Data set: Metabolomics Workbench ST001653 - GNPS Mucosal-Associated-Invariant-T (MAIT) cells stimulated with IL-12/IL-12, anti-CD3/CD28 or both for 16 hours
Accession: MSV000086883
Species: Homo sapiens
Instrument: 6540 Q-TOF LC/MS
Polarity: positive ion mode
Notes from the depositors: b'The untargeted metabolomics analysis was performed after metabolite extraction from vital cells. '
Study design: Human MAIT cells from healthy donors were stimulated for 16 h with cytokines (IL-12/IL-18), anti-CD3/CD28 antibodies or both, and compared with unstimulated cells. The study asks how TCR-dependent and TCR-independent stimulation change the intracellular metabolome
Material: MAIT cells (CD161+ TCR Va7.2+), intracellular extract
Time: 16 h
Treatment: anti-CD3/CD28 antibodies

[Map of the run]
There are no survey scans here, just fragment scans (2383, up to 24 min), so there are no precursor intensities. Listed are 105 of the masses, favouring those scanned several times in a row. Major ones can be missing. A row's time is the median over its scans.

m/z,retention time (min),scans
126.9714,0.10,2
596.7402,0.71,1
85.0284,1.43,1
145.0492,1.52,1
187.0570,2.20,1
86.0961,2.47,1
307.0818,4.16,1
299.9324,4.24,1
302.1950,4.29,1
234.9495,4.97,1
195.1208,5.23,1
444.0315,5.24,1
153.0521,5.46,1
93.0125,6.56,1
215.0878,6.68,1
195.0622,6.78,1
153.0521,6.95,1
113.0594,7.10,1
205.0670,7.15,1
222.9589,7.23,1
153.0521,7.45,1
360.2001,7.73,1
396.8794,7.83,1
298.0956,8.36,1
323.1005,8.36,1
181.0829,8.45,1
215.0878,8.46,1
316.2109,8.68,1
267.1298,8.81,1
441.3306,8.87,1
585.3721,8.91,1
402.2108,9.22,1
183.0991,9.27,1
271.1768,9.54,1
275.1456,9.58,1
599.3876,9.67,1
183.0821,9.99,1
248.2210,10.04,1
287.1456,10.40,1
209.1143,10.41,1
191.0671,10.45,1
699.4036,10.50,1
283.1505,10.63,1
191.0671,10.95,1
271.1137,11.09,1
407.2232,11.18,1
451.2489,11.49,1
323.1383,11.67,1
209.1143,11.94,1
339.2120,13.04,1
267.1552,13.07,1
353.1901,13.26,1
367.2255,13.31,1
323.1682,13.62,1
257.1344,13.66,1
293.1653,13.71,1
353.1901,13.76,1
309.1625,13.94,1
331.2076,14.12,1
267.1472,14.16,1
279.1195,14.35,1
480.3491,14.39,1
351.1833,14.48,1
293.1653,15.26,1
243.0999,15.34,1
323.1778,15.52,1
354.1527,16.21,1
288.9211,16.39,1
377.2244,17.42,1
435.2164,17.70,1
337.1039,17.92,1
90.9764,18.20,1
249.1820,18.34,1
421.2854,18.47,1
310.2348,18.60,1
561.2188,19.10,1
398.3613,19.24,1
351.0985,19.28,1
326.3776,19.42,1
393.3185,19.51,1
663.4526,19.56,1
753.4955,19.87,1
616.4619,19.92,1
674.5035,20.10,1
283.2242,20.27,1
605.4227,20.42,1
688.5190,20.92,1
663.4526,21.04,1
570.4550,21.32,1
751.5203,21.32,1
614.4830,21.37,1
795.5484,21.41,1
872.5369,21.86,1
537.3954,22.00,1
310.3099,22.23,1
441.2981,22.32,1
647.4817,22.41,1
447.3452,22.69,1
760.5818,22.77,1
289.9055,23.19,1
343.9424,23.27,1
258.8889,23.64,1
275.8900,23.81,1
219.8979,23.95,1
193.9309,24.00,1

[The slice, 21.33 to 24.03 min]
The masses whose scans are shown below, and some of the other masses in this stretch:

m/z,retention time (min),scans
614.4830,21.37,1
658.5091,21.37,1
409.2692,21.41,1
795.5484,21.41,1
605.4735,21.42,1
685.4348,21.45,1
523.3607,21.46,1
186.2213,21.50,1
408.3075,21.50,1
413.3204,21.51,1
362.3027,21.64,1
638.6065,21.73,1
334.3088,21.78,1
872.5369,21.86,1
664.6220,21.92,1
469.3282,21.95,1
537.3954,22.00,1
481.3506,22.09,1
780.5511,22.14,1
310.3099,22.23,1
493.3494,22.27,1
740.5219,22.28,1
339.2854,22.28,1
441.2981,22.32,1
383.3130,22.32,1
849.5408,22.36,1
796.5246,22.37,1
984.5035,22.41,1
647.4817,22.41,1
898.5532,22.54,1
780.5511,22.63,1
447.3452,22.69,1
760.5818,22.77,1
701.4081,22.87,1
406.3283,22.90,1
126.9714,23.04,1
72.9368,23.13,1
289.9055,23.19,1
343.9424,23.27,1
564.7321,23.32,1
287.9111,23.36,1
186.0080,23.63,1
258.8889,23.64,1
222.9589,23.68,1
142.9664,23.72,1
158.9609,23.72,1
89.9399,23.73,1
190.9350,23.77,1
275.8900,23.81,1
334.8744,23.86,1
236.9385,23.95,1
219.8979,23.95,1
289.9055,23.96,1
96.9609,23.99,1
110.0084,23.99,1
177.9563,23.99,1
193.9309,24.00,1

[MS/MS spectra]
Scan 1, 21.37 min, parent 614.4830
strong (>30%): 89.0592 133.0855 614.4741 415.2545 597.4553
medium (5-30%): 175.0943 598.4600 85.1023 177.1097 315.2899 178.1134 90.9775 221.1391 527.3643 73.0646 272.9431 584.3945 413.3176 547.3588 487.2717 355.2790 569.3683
Likely formula C31H64O10 ([M+NH4]+, ion C31H68NO10+).

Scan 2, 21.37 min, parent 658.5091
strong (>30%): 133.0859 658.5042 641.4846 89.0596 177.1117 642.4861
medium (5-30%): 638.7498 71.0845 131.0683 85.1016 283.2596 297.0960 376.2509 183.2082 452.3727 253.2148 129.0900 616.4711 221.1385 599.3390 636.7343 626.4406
Likely formula C33H68O11 ([M+NH4]+, ion C33H72NO11+). Estimated probability 0.75. Class: Organooxygen compounds.
Fragment ions:
- 71.0845: C5H11+
- 85.1016: C6H13+
- 89.0596: C4H9O2+
- 129.0900: C7H13O2+
- 133.0859: C6H13O3+
- 177.1117: C8H17O4+
- 221.1385: C10H21O5+
- 253.2148: C16H29O2+
- 641.4846: C33H69O11+ (loss of NH3)
- 658.5042: C33H72NO11+ (precursor)
Candidates for C33H68O11 [M+NH4]+, with the chance of each:
- C13-Alcohol-10-ethoxylate, CCCCCCCCCCCCCOCCOCCOCCOCCOCCOCCOCCOCCOCCOCCO (0.19)
- other (0.81)

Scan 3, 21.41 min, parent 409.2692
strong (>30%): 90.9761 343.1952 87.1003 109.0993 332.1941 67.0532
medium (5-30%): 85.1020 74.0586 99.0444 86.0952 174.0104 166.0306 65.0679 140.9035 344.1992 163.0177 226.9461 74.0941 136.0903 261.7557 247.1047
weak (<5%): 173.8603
No confident formula. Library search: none.

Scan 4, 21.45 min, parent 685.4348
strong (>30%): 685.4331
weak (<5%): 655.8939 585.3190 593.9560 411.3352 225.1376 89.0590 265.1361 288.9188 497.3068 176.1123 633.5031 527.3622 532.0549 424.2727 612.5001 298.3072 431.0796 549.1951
Tentative composition C42H63NaO4P+. Another ion of the same compound would help confirm this.

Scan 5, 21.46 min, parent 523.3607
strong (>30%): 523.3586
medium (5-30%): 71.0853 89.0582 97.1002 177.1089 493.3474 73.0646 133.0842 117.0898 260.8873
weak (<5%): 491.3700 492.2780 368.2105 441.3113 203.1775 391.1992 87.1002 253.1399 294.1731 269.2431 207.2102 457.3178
Tentative composition C30H51O7+. This scan alone may not settle the call.

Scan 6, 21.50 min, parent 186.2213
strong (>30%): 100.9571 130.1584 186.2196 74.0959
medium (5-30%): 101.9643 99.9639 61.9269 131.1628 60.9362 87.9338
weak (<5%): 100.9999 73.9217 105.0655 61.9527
Composition C12H28N+; not identified further. This scan alone may not settle the call. Some main peaks are unassigned, so the spectrum may be mixed.

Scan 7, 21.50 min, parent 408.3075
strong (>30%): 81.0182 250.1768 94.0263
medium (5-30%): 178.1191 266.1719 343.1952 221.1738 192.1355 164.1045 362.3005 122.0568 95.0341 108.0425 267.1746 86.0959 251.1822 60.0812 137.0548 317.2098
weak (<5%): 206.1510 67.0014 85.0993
No confident formula. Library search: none.

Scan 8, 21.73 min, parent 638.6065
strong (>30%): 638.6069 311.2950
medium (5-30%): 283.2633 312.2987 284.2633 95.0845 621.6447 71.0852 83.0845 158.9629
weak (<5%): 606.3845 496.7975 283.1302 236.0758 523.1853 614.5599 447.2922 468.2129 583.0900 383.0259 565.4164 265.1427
Tentative composition C40H80NO4+. Estimated probability 0.79.
Fragment ions:
- 71.0852: C5H11+
- 83.0845: C6H11+
- 95.0845: C7H11+
- 283.2633: C18H35O2+
- 311.2950: C20H39O2+
- 638.6069: C40H80NO4+ (precursor)

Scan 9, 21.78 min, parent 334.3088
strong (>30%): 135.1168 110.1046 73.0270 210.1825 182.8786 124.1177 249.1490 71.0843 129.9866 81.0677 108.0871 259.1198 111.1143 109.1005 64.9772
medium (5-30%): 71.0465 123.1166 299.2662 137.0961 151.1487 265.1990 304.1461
No confident formula. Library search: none.

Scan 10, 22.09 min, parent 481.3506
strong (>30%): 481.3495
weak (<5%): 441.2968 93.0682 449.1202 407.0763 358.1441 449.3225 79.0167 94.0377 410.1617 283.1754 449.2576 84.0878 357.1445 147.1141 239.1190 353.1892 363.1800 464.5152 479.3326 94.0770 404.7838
Neutral losses: CH4O to 449.3225. No confident formula. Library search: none.

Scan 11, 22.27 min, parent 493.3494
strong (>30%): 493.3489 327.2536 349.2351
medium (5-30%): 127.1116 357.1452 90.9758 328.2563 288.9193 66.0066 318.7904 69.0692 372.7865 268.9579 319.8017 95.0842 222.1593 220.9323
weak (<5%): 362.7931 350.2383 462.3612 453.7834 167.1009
Tentative composition C27H50NaO6+.
Fragment ions:
- 69.0692: C5H9+
- 95.0842: C7H11+
- 127.1116: C8H15O+
- 327.2536: C19H35O4+ (loss of C8H15NaO2)
- 349.2351: C19H34NaO4+ (loss of C8H16O2)
- 493.3489: C27H50NaO6+ (precursor)

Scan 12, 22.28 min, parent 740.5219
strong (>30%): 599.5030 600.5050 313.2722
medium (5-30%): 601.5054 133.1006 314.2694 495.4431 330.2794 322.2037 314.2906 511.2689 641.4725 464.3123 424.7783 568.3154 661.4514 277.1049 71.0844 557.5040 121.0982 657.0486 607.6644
phosphatidylethanolamine; PE 36:4; C41H74NO8P; [M+H]+.
Fragment ions:
- 71.0844: C5H11+
- 133.1006: C10H13+
- 313.2722: C19H37O3+
- 314.2694: C18H36NO3+
- 330.2794: C22H36NO+
- 464.3123: C23H47NO6P+
- 495.4431: C34H57NO+•
- 511.2689: C26H42NO7P+•
- 557.5040: C34H70O3P+ (loss of C7H5NO5)
- 568.3154: C30H49O8P+•
- 599.5030: C39H67O4+ (loss of C2H8NO4P)

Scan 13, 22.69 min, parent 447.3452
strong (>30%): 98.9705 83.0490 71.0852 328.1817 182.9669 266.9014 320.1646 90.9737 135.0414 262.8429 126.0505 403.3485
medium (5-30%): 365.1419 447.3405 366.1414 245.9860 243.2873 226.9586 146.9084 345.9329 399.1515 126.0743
No confident formula. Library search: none.

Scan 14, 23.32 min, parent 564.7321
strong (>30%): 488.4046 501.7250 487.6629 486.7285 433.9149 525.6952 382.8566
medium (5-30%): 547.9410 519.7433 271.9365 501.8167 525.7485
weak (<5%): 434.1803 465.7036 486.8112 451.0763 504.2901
Likely inorganic or metal-containing ion. Estimated probability 0.65.

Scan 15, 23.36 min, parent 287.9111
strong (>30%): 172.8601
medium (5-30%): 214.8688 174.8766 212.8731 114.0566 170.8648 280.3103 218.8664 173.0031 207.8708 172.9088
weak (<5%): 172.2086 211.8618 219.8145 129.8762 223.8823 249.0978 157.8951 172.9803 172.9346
Likely inorganic or metal-containing ion. Estimated probability 0.65.

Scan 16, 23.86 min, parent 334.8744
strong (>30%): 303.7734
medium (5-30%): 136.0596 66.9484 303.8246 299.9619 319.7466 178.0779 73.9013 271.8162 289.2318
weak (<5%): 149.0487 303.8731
Likely inorganic or metal-containing ion. Estimated probability 0.65.

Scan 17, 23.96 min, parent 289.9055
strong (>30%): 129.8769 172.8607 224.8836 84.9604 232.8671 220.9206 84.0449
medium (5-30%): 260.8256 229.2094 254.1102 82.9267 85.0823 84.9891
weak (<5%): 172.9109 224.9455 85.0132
Likely inorganic or metal-containing ion. Estimated probability 0.65.

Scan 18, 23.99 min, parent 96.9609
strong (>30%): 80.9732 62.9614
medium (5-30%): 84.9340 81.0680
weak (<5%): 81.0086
Likely inorganic or metal-containing ion. This scan alone may not settle the call. Estimated probability 0.78.

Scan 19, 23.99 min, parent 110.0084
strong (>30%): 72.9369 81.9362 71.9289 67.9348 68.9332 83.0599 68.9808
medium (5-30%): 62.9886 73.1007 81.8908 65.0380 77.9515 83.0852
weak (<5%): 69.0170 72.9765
Likely inorganic or metal-containing ion. This scan alone may not settle the call. Estimated probability 0.77.

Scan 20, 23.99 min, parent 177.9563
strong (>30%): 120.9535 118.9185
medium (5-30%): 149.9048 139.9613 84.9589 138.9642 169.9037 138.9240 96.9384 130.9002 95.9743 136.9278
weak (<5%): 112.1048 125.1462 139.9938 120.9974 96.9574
Likely inorganic or metal-containing ion. Estimated probability 0.65.

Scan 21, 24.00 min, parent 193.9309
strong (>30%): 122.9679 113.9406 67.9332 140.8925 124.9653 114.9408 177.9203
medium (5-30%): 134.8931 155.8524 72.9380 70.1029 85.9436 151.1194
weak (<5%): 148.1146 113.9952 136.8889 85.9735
Likely inorganic or metal-containing ion. Estimated probability 0.65.

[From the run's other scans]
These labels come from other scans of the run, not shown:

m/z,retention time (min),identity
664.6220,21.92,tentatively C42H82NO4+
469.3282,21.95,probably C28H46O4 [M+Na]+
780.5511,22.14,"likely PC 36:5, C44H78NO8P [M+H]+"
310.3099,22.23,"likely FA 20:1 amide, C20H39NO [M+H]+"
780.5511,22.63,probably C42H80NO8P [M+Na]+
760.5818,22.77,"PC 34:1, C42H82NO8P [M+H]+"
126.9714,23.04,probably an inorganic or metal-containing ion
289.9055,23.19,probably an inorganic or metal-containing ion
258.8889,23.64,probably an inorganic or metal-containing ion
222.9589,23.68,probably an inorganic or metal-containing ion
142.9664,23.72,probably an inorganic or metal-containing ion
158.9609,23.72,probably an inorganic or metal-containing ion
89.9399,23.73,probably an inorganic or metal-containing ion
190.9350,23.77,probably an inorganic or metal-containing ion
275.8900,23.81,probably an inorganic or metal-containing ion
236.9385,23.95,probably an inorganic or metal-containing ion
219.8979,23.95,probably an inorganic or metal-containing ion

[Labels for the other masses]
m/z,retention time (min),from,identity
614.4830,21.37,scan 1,probably C31H64O10 [M+NH4]+
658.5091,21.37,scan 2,probably C33H68O11 [M+NH4]+
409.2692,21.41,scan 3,unlabelled
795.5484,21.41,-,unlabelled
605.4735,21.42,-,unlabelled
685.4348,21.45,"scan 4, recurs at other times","tentatively C42H63NaO4P+ (perhaps background, or a peak's tail)"
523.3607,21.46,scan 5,tentatively C30H51O7+
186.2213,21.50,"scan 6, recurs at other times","probably C12H28N+ (the spectrum may be mixed) (perhaps background, or a peak's tail)"
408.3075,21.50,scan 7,unlabelled
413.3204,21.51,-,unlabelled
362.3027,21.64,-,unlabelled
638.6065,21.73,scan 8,tentatively C40H80NO4+
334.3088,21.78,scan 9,unlabelled
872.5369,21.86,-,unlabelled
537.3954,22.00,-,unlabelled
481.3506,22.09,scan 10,unlabelled
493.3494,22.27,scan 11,tentatively C27H50NaO6+
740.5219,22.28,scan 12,"PE 36:4, C41H74NO8P [M+H]+"
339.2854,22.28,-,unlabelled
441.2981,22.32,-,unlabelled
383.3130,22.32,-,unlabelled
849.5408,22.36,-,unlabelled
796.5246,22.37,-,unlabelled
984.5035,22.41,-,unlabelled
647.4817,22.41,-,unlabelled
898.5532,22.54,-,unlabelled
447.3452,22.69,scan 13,unlabelled
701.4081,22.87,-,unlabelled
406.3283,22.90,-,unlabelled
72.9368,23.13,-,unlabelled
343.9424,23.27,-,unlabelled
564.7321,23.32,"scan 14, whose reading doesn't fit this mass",unlabelled
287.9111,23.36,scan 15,probably an inorganic or metal-containing ion
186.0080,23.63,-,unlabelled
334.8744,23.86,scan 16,probably an inorganic or metal-containing ion
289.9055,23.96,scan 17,probably an inorganic or metal-containing ion
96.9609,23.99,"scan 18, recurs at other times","probably an inorganic or metal-containing ion (perhaps background, or a peak's tail)"
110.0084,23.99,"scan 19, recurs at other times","probably an inorganic or metal-containing ion (perhaps background, or a peak's tail)"
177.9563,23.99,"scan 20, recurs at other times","probably an inorganic or metal-containing ion (perhaps background, or a peak's tail)"
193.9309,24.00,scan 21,probably an inorganic or metal-containing ion